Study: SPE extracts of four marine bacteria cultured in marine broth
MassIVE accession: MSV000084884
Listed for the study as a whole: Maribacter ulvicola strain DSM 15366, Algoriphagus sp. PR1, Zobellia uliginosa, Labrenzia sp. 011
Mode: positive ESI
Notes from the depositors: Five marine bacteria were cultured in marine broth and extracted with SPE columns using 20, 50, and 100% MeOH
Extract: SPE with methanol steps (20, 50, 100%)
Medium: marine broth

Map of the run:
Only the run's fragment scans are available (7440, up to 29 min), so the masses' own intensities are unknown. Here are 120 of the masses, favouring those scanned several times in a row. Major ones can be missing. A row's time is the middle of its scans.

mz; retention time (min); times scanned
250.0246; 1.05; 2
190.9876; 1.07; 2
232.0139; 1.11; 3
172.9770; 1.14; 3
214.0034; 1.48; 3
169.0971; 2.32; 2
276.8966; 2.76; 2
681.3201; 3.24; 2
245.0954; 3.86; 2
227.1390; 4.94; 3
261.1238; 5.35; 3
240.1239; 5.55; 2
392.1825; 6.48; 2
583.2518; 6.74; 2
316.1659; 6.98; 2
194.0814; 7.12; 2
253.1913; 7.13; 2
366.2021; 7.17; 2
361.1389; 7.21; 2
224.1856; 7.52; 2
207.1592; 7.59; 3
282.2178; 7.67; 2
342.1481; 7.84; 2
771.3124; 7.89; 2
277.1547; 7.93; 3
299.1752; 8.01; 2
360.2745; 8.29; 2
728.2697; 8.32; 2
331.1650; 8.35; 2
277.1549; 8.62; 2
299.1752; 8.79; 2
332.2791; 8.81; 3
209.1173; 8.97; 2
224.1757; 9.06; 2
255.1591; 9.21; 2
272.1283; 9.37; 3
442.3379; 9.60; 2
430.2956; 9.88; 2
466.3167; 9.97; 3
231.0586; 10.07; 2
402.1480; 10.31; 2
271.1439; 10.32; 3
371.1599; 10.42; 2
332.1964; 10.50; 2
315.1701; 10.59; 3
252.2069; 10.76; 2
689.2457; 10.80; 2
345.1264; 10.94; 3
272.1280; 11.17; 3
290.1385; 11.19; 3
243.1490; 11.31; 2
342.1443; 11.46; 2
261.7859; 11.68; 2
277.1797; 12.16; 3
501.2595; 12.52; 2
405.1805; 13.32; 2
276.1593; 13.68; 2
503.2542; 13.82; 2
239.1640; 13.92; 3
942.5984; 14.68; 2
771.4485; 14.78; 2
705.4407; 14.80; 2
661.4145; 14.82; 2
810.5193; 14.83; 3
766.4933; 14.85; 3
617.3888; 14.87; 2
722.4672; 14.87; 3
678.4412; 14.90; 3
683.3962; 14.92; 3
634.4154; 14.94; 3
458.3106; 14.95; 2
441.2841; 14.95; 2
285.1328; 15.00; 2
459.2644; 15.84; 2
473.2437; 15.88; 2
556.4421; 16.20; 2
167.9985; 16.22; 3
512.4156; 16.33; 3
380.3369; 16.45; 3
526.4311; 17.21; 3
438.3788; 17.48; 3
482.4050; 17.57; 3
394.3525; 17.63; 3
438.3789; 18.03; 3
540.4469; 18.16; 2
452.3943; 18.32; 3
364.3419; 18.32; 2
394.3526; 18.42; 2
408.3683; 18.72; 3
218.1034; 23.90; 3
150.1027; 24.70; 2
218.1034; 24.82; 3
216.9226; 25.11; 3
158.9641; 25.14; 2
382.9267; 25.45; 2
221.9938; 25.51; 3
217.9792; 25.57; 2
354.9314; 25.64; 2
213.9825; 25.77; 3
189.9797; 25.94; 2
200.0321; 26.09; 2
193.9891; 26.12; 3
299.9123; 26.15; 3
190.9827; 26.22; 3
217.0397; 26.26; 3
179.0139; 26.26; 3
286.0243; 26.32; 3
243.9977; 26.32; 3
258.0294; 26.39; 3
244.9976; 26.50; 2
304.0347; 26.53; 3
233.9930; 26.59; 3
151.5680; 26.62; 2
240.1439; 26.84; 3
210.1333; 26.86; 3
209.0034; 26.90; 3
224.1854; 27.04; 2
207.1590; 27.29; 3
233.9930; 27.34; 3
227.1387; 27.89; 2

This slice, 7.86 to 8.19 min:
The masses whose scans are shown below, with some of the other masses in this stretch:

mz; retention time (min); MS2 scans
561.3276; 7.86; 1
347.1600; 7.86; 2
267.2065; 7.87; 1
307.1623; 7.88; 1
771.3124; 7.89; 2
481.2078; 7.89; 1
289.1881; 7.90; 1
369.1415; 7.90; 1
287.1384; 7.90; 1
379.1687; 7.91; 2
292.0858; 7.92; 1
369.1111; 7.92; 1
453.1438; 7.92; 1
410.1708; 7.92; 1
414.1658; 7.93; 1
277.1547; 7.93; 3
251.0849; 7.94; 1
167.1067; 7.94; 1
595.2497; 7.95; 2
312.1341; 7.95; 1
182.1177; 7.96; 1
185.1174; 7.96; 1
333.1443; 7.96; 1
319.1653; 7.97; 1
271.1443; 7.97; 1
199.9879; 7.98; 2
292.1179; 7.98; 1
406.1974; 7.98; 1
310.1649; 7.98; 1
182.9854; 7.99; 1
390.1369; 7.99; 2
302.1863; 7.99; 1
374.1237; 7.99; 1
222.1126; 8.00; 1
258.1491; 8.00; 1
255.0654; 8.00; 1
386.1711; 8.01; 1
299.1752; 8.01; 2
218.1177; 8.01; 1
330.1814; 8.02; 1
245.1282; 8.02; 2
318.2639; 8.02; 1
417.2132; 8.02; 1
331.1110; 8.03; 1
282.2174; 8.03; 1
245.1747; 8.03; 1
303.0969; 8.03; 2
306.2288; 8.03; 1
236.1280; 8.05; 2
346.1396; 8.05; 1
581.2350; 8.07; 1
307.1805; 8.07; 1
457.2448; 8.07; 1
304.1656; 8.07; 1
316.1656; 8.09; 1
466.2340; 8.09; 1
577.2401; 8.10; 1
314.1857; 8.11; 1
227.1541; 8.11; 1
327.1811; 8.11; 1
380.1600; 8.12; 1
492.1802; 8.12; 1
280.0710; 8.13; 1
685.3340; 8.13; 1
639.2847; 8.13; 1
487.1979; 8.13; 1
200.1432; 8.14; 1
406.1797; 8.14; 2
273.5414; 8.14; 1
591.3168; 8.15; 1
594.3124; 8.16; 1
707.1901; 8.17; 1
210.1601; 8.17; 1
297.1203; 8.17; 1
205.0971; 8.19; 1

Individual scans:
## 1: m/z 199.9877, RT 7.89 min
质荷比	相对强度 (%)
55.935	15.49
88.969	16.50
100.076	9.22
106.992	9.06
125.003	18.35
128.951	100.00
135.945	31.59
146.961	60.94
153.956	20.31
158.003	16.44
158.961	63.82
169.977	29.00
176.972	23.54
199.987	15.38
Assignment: Reads as inorganic or metal-containing ion.

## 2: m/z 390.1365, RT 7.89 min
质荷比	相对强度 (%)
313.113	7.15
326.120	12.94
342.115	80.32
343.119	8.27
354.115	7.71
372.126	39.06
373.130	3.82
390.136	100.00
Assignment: Neutral losses: H2O to 372.126, CH2O2 + H2O to 326.120.

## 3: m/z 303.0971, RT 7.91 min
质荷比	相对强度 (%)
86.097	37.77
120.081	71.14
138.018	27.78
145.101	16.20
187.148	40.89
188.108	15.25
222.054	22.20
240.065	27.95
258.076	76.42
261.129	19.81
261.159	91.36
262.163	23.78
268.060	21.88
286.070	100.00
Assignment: Ion formula probably C15H15N2O5+.
Peaks: m/z 120.081 C8H10N+ | m/z 138.018 C6H4NO3+ | m/z 145.101 C11H13+ | m/z 188.108 C12H14NO+ | m/z 222.054 C14H8NO2+ | m/z 240.065 C14H10NO3+ loss of CH5NO2 | m/z 258.076 C14H12NO4+ loss of CH3NO | m/z 268.060 C15H10NO4+ loss of H2O + NH3 | m/z 286.070 C15H12NO5+ loss of NH3

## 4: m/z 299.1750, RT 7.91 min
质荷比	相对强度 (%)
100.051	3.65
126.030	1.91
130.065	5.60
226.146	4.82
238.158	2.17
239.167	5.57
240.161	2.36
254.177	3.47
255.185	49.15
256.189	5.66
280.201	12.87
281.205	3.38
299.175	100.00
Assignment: Precursor ion composition C18H23N2O2+; no structure assigned.
Peaks: m/z 130.065 C9H8N+ | m/z 238.158 C17H20N+ loss of CH3NO2 | m/z 239.167 C17H21N+• | m/z 255.185 C17H23N2+ loss of CO2 | m/z 299.175 precursor

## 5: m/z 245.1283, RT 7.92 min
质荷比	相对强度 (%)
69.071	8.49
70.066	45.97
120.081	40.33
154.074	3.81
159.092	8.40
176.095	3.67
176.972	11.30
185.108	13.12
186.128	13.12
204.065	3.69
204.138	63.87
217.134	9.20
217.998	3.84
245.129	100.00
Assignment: The ion is C14H17N2O2+. Likely class: Carboxylic acids and derivatives.
Peaks: m/z 69.071 C5H9+ | m/z 70.066 C4H8N+ | m/z 120.081 C8H10N+ | m/z 159.092 C10H11N2+ loss of C4H6O2 | m/z 185.108 C12H13N2+ loss of C2H4O2 | m/z 186.128 C13H16N+ loss of CHNO2 | m/z 217.134 C13H17N2O+ loss of CO | m/z 245.129 precursor
Structure candidates, most likely first: 0.34 cyclo(L-Phe-D-Pro), O=C1NC(Cc2ccccc2)C(=O)N2CCCC12 as [M+H]+ | 0.07 Prolylyphenylalanine, O=C(O)C(Cc1ccccc1)NC(=O)C1CCCN1 as [M+H-H2O]+ | 0.59 not listed

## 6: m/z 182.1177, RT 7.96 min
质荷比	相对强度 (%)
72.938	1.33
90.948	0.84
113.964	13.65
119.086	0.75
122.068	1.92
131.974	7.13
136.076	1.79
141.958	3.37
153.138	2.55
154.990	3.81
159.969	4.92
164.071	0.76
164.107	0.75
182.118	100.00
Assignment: Ion formula probably C10H16NO2+. The call may need more than this one scan.

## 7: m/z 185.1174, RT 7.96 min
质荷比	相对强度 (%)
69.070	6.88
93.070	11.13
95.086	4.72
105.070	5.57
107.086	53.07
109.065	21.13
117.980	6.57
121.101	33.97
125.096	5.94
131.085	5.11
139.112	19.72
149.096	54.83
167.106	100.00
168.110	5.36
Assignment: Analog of Loliolide (CC1(C)CC(O)CC2(C)OC(=O)C=C12); mass difference -12.0000, -C. Likely C10H16O3, observed as [M+H]+. The formula is firmer than the structure.
Peaks: m/z 69.070 C5H9+ | m/z 93.070 C7H9+ loss of C3H8O3 | m/z 95.086 C7H11+ loss of C3H6O3 | m/z 105.070 C8H9+ | m/z 107.086 C8H11+ loss of C2H6O3 | m/z 109.065 C7H9O+ loss of C3H8O2 | m/z 121.101 C9H13+ loss of CH2O2 + H2O | m/z 125.096 C8H13O+ loss of C2H4O2 | m/z 131.085 C10H11+ loss of 3 H2O | m/z 139.112 C9H15O+ loss of CH2O2 | m/z 149.096 C10H13O+ loss of 2 H2O | m/z 167.106 C10H15O2+ loss of H2O

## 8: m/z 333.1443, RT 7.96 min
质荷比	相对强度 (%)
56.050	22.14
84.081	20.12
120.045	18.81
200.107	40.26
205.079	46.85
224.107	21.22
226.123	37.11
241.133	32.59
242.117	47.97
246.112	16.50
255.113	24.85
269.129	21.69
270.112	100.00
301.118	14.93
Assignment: Ion formula probably C17H21N2O5+.
Peaks: m/z 56.050 C3H6N+ | m/z 84.081 C5H10N+ | m/z 120.045 C7H6NO+ | m/z 200.107 C13H14NO+ | m/z 224.107 C15H14NO+ | m/z 226.123 C15H16NO+ | m/z 241.133 C15H17N2O+ loss of C2H4O4 | m/z 242.117 C15H16NO2+ loss of C2H5NO3 | m/z 246.112 C14H16NO3+ loss of C3H5NO2 | m/z 255.113 C15H15N2O2+ loss of C2H6O3 | m/z 269.129 C16H17N2O2+ loss of CH2O2 + H2O | m/z 270.112 C16H16NO3+ loss of CH5NO2 | m/z 301.118 C16H17N2O4+ loss of CH4O

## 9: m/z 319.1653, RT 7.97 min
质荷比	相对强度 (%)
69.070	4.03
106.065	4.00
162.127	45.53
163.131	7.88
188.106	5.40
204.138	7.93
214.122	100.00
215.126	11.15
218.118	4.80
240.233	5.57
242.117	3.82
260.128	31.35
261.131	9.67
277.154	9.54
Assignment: Ion C17H23N2O4+, likely [M+H]+ of C17H22N2O4; structure open.
Peaks: m/z 69.070 C5H9+ | m/z 106.065 C7H8N+ | m/z 162.127 C11H16N+ | m/z 188.106 C12H14NO+ | m/z 204.138 C13H18NO+ | m/z 214.122 C14H16NO+ | m/z 218.118 C13H16NO2+ | m/z 260.128 C15H18NO3+ loss of C2H5NO | m/z 277.154 C15H21N2O3+ loss of C2H2O

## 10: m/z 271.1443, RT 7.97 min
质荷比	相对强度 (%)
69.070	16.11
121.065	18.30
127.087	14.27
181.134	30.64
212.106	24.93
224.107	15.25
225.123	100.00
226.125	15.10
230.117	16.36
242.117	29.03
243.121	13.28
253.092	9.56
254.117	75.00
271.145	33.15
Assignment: Ion formula probably C16H19N2O2+.
Peaks: m/z 69.070 C5H9+ | m/z 121.065 C8H9O+ | m/z 127.087 C6H11N2O+ | m/z 212.106 C14H14NO+ loss of C2H5NO | m/z 224.107 C15H14NO+ loss of CH5NO | m/z 230.117 C14H16NO2+ loss of C2H3N | m/z 242.117 C15H16NO2+ loss of CH3N | m/z 254.117 C16H16NO2+ loss of NH3 | m/z 271.145 precursor

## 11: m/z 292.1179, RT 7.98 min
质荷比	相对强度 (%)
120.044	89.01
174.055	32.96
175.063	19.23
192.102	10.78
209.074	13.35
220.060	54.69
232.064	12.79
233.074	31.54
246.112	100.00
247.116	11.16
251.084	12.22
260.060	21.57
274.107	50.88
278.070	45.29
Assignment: Ion C15H18NO5+, likely [M+H]+ of C15H17NO5; structure open.
Peaks: m/z 120.044 C7H6NO+ | m/z 174.055 C10H8NO2+ | m/z 175.063 C10H9NO2+• | m/z 192.102 C11H14NO2+ | m/z 220.060 C11H10NO4+ loss of C4H8O | m/z 246.112 C14H16NO3+ loss of CH2O2 | m/z 274.107 C15H16NO4+ loss of H2O

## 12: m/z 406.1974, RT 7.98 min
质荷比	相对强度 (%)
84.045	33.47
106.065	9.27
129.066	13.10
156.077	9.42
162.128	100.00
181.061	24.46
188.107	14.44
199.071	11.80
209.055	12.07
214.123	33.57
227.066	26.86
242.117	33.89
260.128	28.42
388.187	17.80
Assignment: Ion C20H28N3O6+, likely [M+H]+ of C20H27N3O6; structure open. Likely class: Carboxylic acids and derivatives.
Peaks: m/z 84.045 C4H6NO+ | m/z 106.065 C7H8N+ | m/z 129.066 C5H9N2O2+ | m/z 156.077 C6H10N3O2+ | m/z 162.128 C11H16N+ | m/z 181.061 C8H9N2O3+ | m/z 188.107 C12H14NO+ | m/z 199.071 C8H11N2O4+ | m/z 209.055 C9H9N2O4+ | m/z 214.123 C14H16NO+ | m/z 227.066 C9H11N2O5+ | m/z 242.117 C15H16NO2+ | m/z 260.128 C15H18NO3+ | m/z 388.187 C20H26N3O5+ loss of H2O

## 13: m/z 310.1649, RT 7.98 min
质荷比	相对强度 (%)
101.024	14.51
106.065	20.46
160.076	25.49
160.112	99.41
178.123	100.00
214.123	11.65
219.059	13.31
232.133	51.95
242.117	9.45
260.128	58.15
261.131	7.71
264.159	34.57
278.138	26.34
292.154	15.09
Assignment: The ion is C16H24NO5+.
Peaks: m/z 101.024 C4H5O3+ | m/z 106.065 C7H8N+ | m/z 160.076 C10H10NO+ | m/z 160.112 C11H14N+ | m/z 178.123 C11H16NO+ | m/z 214.123 C14H16NO+ | m/z 232.133 C14H18NO2+ loss of C2H6O3 | m/z 242.117 C15H16NO2+ | m/z 260.128 C15H18NO3+ | m/z 264.159 C15H22NO3+ loss of CH2O2 | m/z 278.138 C15H20NO4+ loss of CH4O | m/z 292.154 C16H22NO4+ loss of H2O

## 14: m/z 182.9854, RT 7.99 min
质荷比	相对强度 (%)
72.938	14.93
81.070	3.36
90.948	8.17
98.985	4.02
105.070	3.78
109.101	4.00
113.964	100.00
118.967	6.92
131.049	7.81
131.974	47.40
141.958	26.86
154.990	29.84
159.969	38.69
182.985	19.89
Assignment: Reads as inorganic or metal-containing ion.

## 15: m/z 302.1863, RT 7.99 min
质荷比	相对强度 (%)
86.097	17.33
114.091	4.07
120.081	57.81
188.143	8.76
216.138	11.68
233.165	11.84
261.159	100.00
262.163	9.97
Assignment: Ion formula probably C17H24N3O2+. Another ion of the same compound would help confirm this.
Peaks: m/z 86.097 C5H12N+ | m/z 114.091 C6H12NO+ | m/z 120.081 C8H10N+ | m/z 188.143 C13H18N+ | m/z 216.138 C14H18NO+ loss of C3H6N2O | m/z 233.165 C14H21N2O+ loss of C3H3NO | m/z 261.159 C15H21N2O2+ loss of C2H3N

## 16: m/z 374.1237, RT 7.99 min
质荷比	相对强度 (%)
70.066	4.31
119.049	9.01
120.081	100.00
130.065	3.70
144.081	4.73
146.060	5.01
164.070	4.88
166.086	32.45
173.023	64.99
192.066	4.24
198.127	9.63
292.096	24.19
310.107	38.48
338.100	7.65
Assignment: Neutral losses: CH2O2 + H2O to 310.107. Tentative formulas, best first: C19H20NO7+, score 0.83. Assuming C19H20NO7+: peaks explained: 310.107 C18H16NO4+, 292.096 C18H14NO3+, 198.127 C14H16N+, 192.066 C10H10NO3+, 166.086 C9H12NO2+, 164.070 C9H10NO2+, 146.060 C9H8NO+, 144.081 C10H10N+, 120.081 C8H10N+, 119.049 C8H7O+, 70.066 C4H8N+.

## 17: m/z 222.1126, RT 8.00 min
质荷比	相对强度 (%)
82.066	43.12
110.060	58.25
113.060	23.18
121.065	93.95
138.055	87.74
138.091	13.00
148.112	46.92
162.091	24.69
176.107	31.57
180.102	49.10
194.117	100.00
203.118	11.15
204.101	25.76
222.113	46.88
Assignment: Ion C12H16NO3+, likely [M+H]+ of C12H15NO3; structure open.
Peaks: m/z 82.066 C5H8N+ | m/z 110.060 C6H8NO+ | m/z 113.060 C6H9O2+ | m/z 121.065 C8H9O+ | m/z 138.055 C7H8NO2+ loss of C5H8O | m/z 138.091 C8H12NO+ loss of C4H4O2 | m/z 148.112 C10H14N+ loss of C2H2O3 | m/z 162.091 C10H12NO+ loss of C2H4O2 | m/z 176.107 C11H14NO+ loss of CH2O2 | m/z 180.102 C10H14NO2+ loss of C2H2O | m/z 194.117 C11H16NO2+ loss of CO | m/z 204.101 C12H14NO2+ loss of H2O | m/z 222.113 precursor
Structure candidates for C12H15NO3 [M+H]+, most likely first: 0.42 CCC(C)C1C(=O)OCc2ccc(C=O)n21 | 0.03 Cc1ccc(C=O)n1C1C(=O)OC(C)C1C (in silico) | 0.55 not listed

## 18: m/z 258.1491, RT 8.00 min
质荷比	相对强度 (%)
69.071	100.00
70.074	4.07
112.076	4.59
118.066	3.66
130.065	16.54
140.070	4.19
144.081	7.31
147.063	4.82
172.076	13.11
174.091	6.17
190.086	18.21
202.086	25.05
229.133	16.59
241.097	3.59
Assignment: The ion is C16H20NO2+. Likely class: Indoles and derivatives.
Peaks: m/z 69.071 C5H9+ | m/z 112.076 C6H10NO+ | m/z 130.065 C9H8N+ | m/z 140.070 C7H10NO2+ | m/z 144.081 C10H10N+ | m/z 172.076 C11H10NO+ loss of C5H10O | m/z 174.091 C11H12NO+ loss of C5H8O | m/z 190.086 C11H12NO2+ loss of C5H8 | m/z 202.086 C12H12NO2+ loss of C4H8

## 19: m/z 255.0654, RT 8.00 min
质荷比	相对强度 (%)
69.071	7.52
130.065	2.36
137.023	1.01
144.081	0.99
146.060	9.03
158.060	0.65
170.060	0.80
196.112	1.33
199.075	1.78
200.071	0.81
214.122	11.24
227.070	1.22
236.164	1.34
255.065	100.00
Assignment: Neutral losses: CO to 227.070. Fragments with one fitting formula: 69.071 C5H9+.

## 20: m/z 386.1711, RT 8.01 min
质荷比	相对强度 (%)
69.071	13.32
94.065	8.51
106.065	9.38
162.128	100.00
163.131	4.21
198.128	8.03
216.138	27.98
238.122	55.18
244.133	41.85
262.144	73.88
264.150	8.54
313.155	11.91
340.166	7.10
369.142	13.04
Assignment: Ion C20H24N3O5+, likely [M+H]+ of C20H23N3O5; structure open.
Peaks: m/z 69.071 C5H9+ | m/z 94.065 C6H8N+ | m/z 106.065 C7H8N+ | m/z 162.128 C11H16N+ | m/z 198.128 C14H16N+ | m/z 216.138 C14H18NO+ | m/z 238.122 C16H16NO+ | m/z 244.133 C15H18NO2+ | m/z 262.144 C15H20NO3+ | m/z 313.155 C18H21N2O3+ loss of C2H3NO2 | m/z 340.166 C19H22N3O3+ loss of CH2O2 | m/z 369.142 C20H21N2O5+ loss of NH3

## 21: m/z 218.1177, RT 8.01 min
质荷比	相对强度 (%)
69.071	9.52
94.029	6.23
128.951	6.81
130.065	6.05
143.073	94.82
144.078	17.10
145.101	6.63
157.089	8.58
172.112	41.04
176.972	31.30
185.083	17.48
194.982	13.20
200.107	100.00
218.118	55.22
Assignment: The ion is C13H16NO2+.
Peaks: m/z 69.071 C5H9+ | m/z 94.029 C5H4NO+ | m/z 130.065 C9H8N+ loss of C4H8O2 | m/z 143.073 C10H9N+• | m/z 145.101 C11H13+ loss of C2H3NO2 | m/z 172.112 C12H14N+ loss of CH2O2 | m/z 185.083 C12H11NO+• | m/z 200.107 C13H14NO+ loss of H2O | m/z 218.118 precursor

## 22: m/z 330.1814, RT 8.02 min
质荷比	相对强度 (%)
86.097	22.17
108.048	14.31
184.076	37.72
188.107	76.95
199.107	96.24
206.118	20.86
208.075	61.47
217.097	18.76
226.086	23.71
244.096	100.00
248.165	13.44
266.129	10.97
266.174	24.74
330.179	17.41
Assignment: Fragments with one fitting formula: 86.097 C5H12N+. Tentative formulas, best first: C18H24N3O3+, score 0.46.

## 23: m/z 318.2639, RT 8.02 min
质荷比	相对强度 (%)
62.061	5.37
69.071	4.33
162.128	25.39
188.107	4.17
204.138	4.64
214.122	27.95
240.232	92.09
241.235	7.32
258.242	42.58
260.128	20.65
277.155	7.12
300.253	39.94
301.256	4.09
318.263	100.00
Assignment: Ion C17H36NO4+, likely [M+H]+ of C17H35NO4; structure open.
Peaks: m/z 62.061 C2H8NO+ | m/z 69.071 C5H9+ | m/z 162.128 C11H16N+ | m/z 240.232 C15H30NO+ loss of C2H6O3 | m/z 258.242 C15H32NO2+ loss of C2H4O2 | m/z 300.253 C17H34NO3+ loss of H2O | m/z 318.263 precursor

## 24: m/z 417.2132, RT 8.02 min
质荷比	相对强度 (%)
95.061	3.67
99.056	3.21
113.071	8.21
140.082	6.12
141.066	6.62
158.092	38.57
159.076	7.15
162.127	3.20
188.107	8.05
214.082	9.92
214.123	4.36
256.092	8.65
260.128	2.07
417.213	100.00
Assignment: Ion C21H29N4O5+, likely [M+H]+ of C21H28N4O5; structure open.
Peaks: m/z 95.061 C5H7N2+ | m/z 99.056 C4H7N2O+ | m/z 113.071 C5H9N2O+ | m/z 140.082 C6H10N3O+ | m/z 141.066 C6H9N2O2+ | m/z 158.092 C6H12N3O2+ | m/z 159.076 C6H11N2O3+ | m/z 162.127 C11H16N+ | m/z 188.107 C12H14NO+ | m/z 214.082 C8H12N3O4+ | m/z 214.123 C14H16NO+ | m/z 256.092 C10H14N3O5+ | m/z 260.128 C15H18NO3+ | m/z 417.213 precursor

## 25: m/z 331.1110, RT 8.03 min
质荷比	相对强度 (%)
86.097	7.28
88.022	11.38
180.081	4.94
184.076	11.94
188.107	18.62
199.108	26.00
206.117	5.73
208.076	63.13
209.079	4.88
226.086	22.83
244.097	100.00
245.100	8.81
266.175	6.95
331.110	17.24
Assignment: Ion formula probably C17H19N2O3S+.
Peaks: m/z 86.097 C5H12N+ | m/z 88.022 C3H6NS+ | m/z 180.081 C13H10N+ | m/z 184.076 C12H10NO+ | m/z 188.107 C12H14NO+ | m/z 199.108 C9H15N2O3+ | m/z 206.117 C12H16NO2+ | m/z 208.076 C14H10NO+ | m/z 226.086 C14H12NO2+ | m/z 244.097 C14H14NO3+ loss of C3H5NS | m/z 331.110 precursor

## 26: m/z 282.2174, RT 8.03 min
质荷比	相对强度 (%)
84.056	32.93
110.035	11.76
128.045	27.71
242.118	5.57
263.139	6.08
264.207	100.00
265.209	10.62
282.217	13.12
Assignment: Ion C15H28N3O2+, likely [M+H]+ of C15H27N3O2; structure open. Likely class: Organooxygen compounds.
Peaks: m/z 84.056 C3H6N3+ | m/z 110.035 C4H4N3O+ | m/z 128.045 C4H6N3O2+ | m/z 264.207 C15H26N3O+ loss of H2O | m/z 282.217 precursor

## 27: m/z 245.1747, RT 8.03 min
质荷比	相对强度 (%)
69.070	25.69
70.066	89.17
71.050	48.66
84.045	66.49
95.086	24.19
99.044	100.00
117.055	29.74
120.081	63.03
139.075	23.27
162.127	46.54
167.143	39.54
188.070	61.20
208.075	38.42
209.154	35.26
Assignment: Neutral losses: 2 H2O to 209.154. Fragments with one fitting formula: 162.127 C11H16N+, 120.081 C8H10N+, 117.055 C5H9O3+, 99.044 C5H7O2+, 95.086 C7H11+, 71.050 C4H7O+, 70.066 C4H8N+, 69.070 C5H9+. Commonly read as 120.081 (phenylalanine immonium), 70.066 (proline immonium), though other structures fit.

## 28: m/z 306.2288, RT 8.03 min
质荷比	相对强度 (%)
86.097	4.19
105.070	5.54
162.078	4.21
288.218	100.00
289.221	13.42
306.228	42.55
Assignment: Neutral losses: H2O to 288.218. Tentative formulas, best first: C15H32NO5+, score 0.66. Top candidate: [M+H]+ of C15H31NO5. Assuming C15H32NO5+: peaks explained: 288.218 C15H30NO4+, 105.070 C8H9+, 86.097 C5H12N+.

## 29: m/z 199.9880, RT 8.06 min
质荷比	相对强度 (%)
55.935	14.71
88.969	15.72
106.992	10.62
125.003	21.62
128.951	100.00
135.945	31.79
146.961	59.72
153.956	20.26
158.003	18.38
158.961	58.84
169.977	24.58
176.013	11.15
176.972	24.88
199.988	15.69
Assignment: Reads as inorganic or metal-containing ion.

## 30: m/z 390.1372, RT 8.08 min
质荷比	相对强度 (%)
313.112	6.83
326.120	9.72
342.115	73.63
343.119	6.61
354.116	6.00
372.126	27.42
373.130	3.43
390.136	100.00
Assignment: Neutral losses: H2O to 372.126, CH2O2 + H2O to 326.120. Tentative formulas, best first: C14H25NNaO10+, score 0.59; C20H24NO5S+, score 0.39. Top candidate: [M+Na]+ of C14H25NO10. Assuming C14H25NNaO10+: assigned product ions: 372.126 C14H23NNaO9+, 342.115 C13H21NNaO8+, 326.120 C13H21NNaO7+, 313.112 C11H21O10+.

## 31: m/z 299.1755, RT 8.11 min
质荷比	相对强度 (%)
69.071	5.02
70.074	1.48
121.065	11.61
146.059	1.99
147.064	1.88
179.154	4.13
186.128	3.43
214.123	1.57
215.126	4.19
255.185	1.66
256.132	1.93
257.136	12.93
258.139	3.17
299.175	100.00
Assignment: Neutral losses: CO2 to 255.185. Fragments with one fitting formula: 121.065 C8H9O+, 69.071 C5H9+.

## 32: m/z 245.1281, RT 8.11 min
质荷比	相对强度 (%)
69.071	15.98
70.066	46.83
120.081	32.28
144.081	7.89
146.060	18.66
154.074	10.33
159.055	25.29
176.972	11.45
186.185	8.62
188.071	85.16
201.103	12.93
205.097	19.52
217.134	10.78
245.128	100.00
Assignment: Likely cyclo(L-Phe-D-Pro), O=C1NC(Cc2ccccc2)C(=O)N2CCCC12 or a close isomer (C14H16N2O2, [M+H]+).
Peaks: m/z 69.071 C5H9+ | m/z 70.066 C4H8N+ | m/z 120.081 C8H10N+ | m/z 144.081 C10H10N+ | m/z 146.060 C9H8NO+ loss of C5H9NO | m/z 154.074 C7H10N2O2+• | m/z 159.055 C9H7N2O+ loss of C5H10O | m/z 188.071 C11H10NO2+ loss of C3H7N | m/z 201.103 C12H13N2O+ loss of C2H4O | m/z 205.097 C11H13N2O2+ loss of C3H4 | m/z 217.134 C13H17N2O+ loss of CO | m/z 245.128 precursor

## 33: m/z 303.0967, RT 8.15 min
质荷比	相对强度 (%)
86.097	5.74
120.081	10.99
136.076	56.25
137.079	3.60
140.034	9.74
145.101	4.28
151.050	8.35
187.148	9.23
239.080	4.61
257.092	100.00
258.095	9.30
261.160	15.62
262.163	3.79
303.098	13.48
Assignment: Ion C15H15N2O5+, likely [M+H]+ of C15H14N2O5; structure open.
Peaks: m/z 120.081 C8H10N+ | m/z 136.076 C8H10NO+ | m/z 140.034 C6H6NO3+ | m/z 145.101 C11H13+ | m/z 151.050 C7H7N2O2+ | m/z 239.080 C14H11N2O2+ loss of CH2O2 + H2O | m/z 257.092 C14H13N2O3+ loss of CH2O2 | m/z 303.098 precursor
Structure candidates for C15H14N2O5 [M+H]+, most likely first: 0.34 O=C(NC(Cc1ccc(O)cc1)C(=O)O)c1ncccc1O | 0.07 O=C(NC(Cc1ccc(O)cc1)C(=O)O)c1cccnc1O (in silico) | 0.59 not listed

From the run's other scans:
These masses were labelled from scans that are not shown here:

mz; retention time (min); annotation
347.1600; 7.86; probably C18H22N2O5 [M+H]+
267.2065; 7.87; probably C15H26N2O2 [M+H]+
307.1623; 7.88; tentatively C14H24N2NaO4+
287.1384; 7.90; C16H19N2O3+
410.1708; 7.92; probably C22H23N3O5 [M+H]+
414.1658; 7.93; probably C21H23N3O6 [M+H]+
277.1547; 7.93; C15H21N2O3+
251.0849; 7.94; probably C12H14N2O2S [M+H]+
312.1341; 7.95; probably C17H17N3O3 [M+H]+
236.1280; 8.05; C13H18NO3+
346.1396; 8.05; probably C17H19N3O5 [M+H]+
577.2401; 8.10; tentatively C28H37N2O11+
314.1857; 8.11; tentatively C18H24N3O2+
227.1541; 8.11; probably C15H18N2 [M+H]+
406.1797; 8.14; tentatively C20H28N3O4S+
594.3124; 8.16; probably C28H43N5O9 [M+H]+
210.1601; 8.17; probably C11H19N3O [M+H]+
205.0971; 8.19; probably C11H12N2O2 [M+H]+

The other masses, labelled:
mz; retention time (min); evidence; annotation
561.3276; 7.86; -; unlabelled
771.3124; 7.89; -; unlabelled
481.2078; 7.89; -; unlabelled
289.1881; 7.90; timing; probably [M+Na]+ of the molecule that gives 267.2065 (C15H26N2O2)
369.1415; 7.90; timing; probably [M+Na]+ of the molecule that gives 347.1600 (C18H22N2O5)
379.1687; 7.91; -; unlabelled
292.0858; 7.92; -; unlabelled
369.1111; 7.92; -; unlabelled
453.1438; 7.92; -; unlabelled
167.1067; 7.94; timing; probably [M+H-H2O]+ of the molecule that gives 185.1174 (C10H16O3)
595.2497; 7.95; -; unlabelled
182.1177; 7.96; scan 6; tentatively C10H16NO2+
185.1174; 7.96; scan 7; probably C10H16O3 [M+H]+
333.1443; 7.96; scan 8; tentatively C17H21N2O5+
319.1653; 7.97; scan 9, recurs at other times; probably C17H22N2O4 [M+H]+ (perhaps background, or a peak's tail)
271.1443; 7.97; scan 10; tentatively C16H19N2O2+
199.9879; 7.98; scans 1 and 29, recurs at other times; probably an inorganic or metal-containing ion (perhaps background, or a peak's tail)
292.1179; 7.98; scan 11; probably C15H17NO5 [M+H]+
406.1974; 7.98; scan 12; probably C20H27N3O6 [M+H]+
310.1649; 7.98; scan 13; C16H24NO5+
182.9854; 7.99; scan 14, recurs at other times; probably an inorganic or metal-containing ion (perhaps background, or a peak's tail)
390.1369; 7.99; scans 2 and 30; unlabelled
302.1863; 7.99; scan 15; tentatively C17H24N3O2+
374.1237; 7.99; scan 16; unlabelled
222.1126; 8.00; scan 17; probably C12H15NO3 [M+H]+
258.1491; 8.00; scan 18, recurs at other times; C16H20NO2+ (perhaps background, or a peak's tail)
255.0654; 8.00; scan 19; unlabelled
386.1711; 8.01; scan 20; probably C20H23N3O5 [M+H]+
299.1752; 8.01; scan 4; C18H23N2O2+
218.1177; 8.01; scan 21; C13H16NO2+
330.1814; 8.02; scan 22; unlabelled
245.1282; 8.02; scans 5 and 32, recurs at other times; likely cyclo(L-Phe-D-Pro) or an isomer, C14H16N2O2 [M+H]+ (perhaps background, or a peak's tail)
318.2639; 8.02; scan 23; probably C17H35NO4 [M+H]+
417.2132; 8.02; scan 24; probably C21H28N4O5 [M+H]+
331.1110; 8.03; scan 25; tentatively C17H19N2O3S+
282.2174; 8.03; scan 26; probably C15H27N3O2 [M+H]+
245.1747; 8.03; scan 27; unlabelled
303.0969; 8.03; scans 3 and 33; probably C15H14N2O5 [M+H]+
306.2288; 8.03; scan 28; unlabelled
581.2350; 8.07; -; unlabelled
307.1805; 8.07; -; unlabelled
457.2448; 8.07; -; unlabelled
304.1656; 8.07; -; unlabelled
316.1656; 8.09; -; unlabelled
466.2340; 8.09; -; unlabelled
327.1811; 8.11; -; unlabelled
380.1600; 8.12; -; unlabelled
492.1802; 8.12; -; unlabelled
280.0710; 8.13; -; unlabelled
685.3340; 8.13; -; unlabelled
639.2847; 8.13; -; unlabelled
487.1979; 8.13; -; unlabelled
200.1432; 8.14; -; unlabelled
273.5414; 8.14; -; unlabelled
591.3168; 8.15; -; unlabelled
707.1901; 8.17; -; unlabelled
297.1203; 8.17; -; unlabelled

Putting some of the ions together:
- At 7.86 min, 2 masses probably come from one molecule, C18H22N2O5: 347.1600 [M+H]+ and 369.1415 [M+Na]+.
- At 7.87 min, 2 masses probably come from one molecule, C15H26N2O2: 267.2065 [M+H]+ and 289.1881 [M+Na]+.
- At 7.96 min, 2 masses probably come from one molecule, C10H16O3: 185.1174 [M+H]+ and 167.1067 [M+H-H2O]+.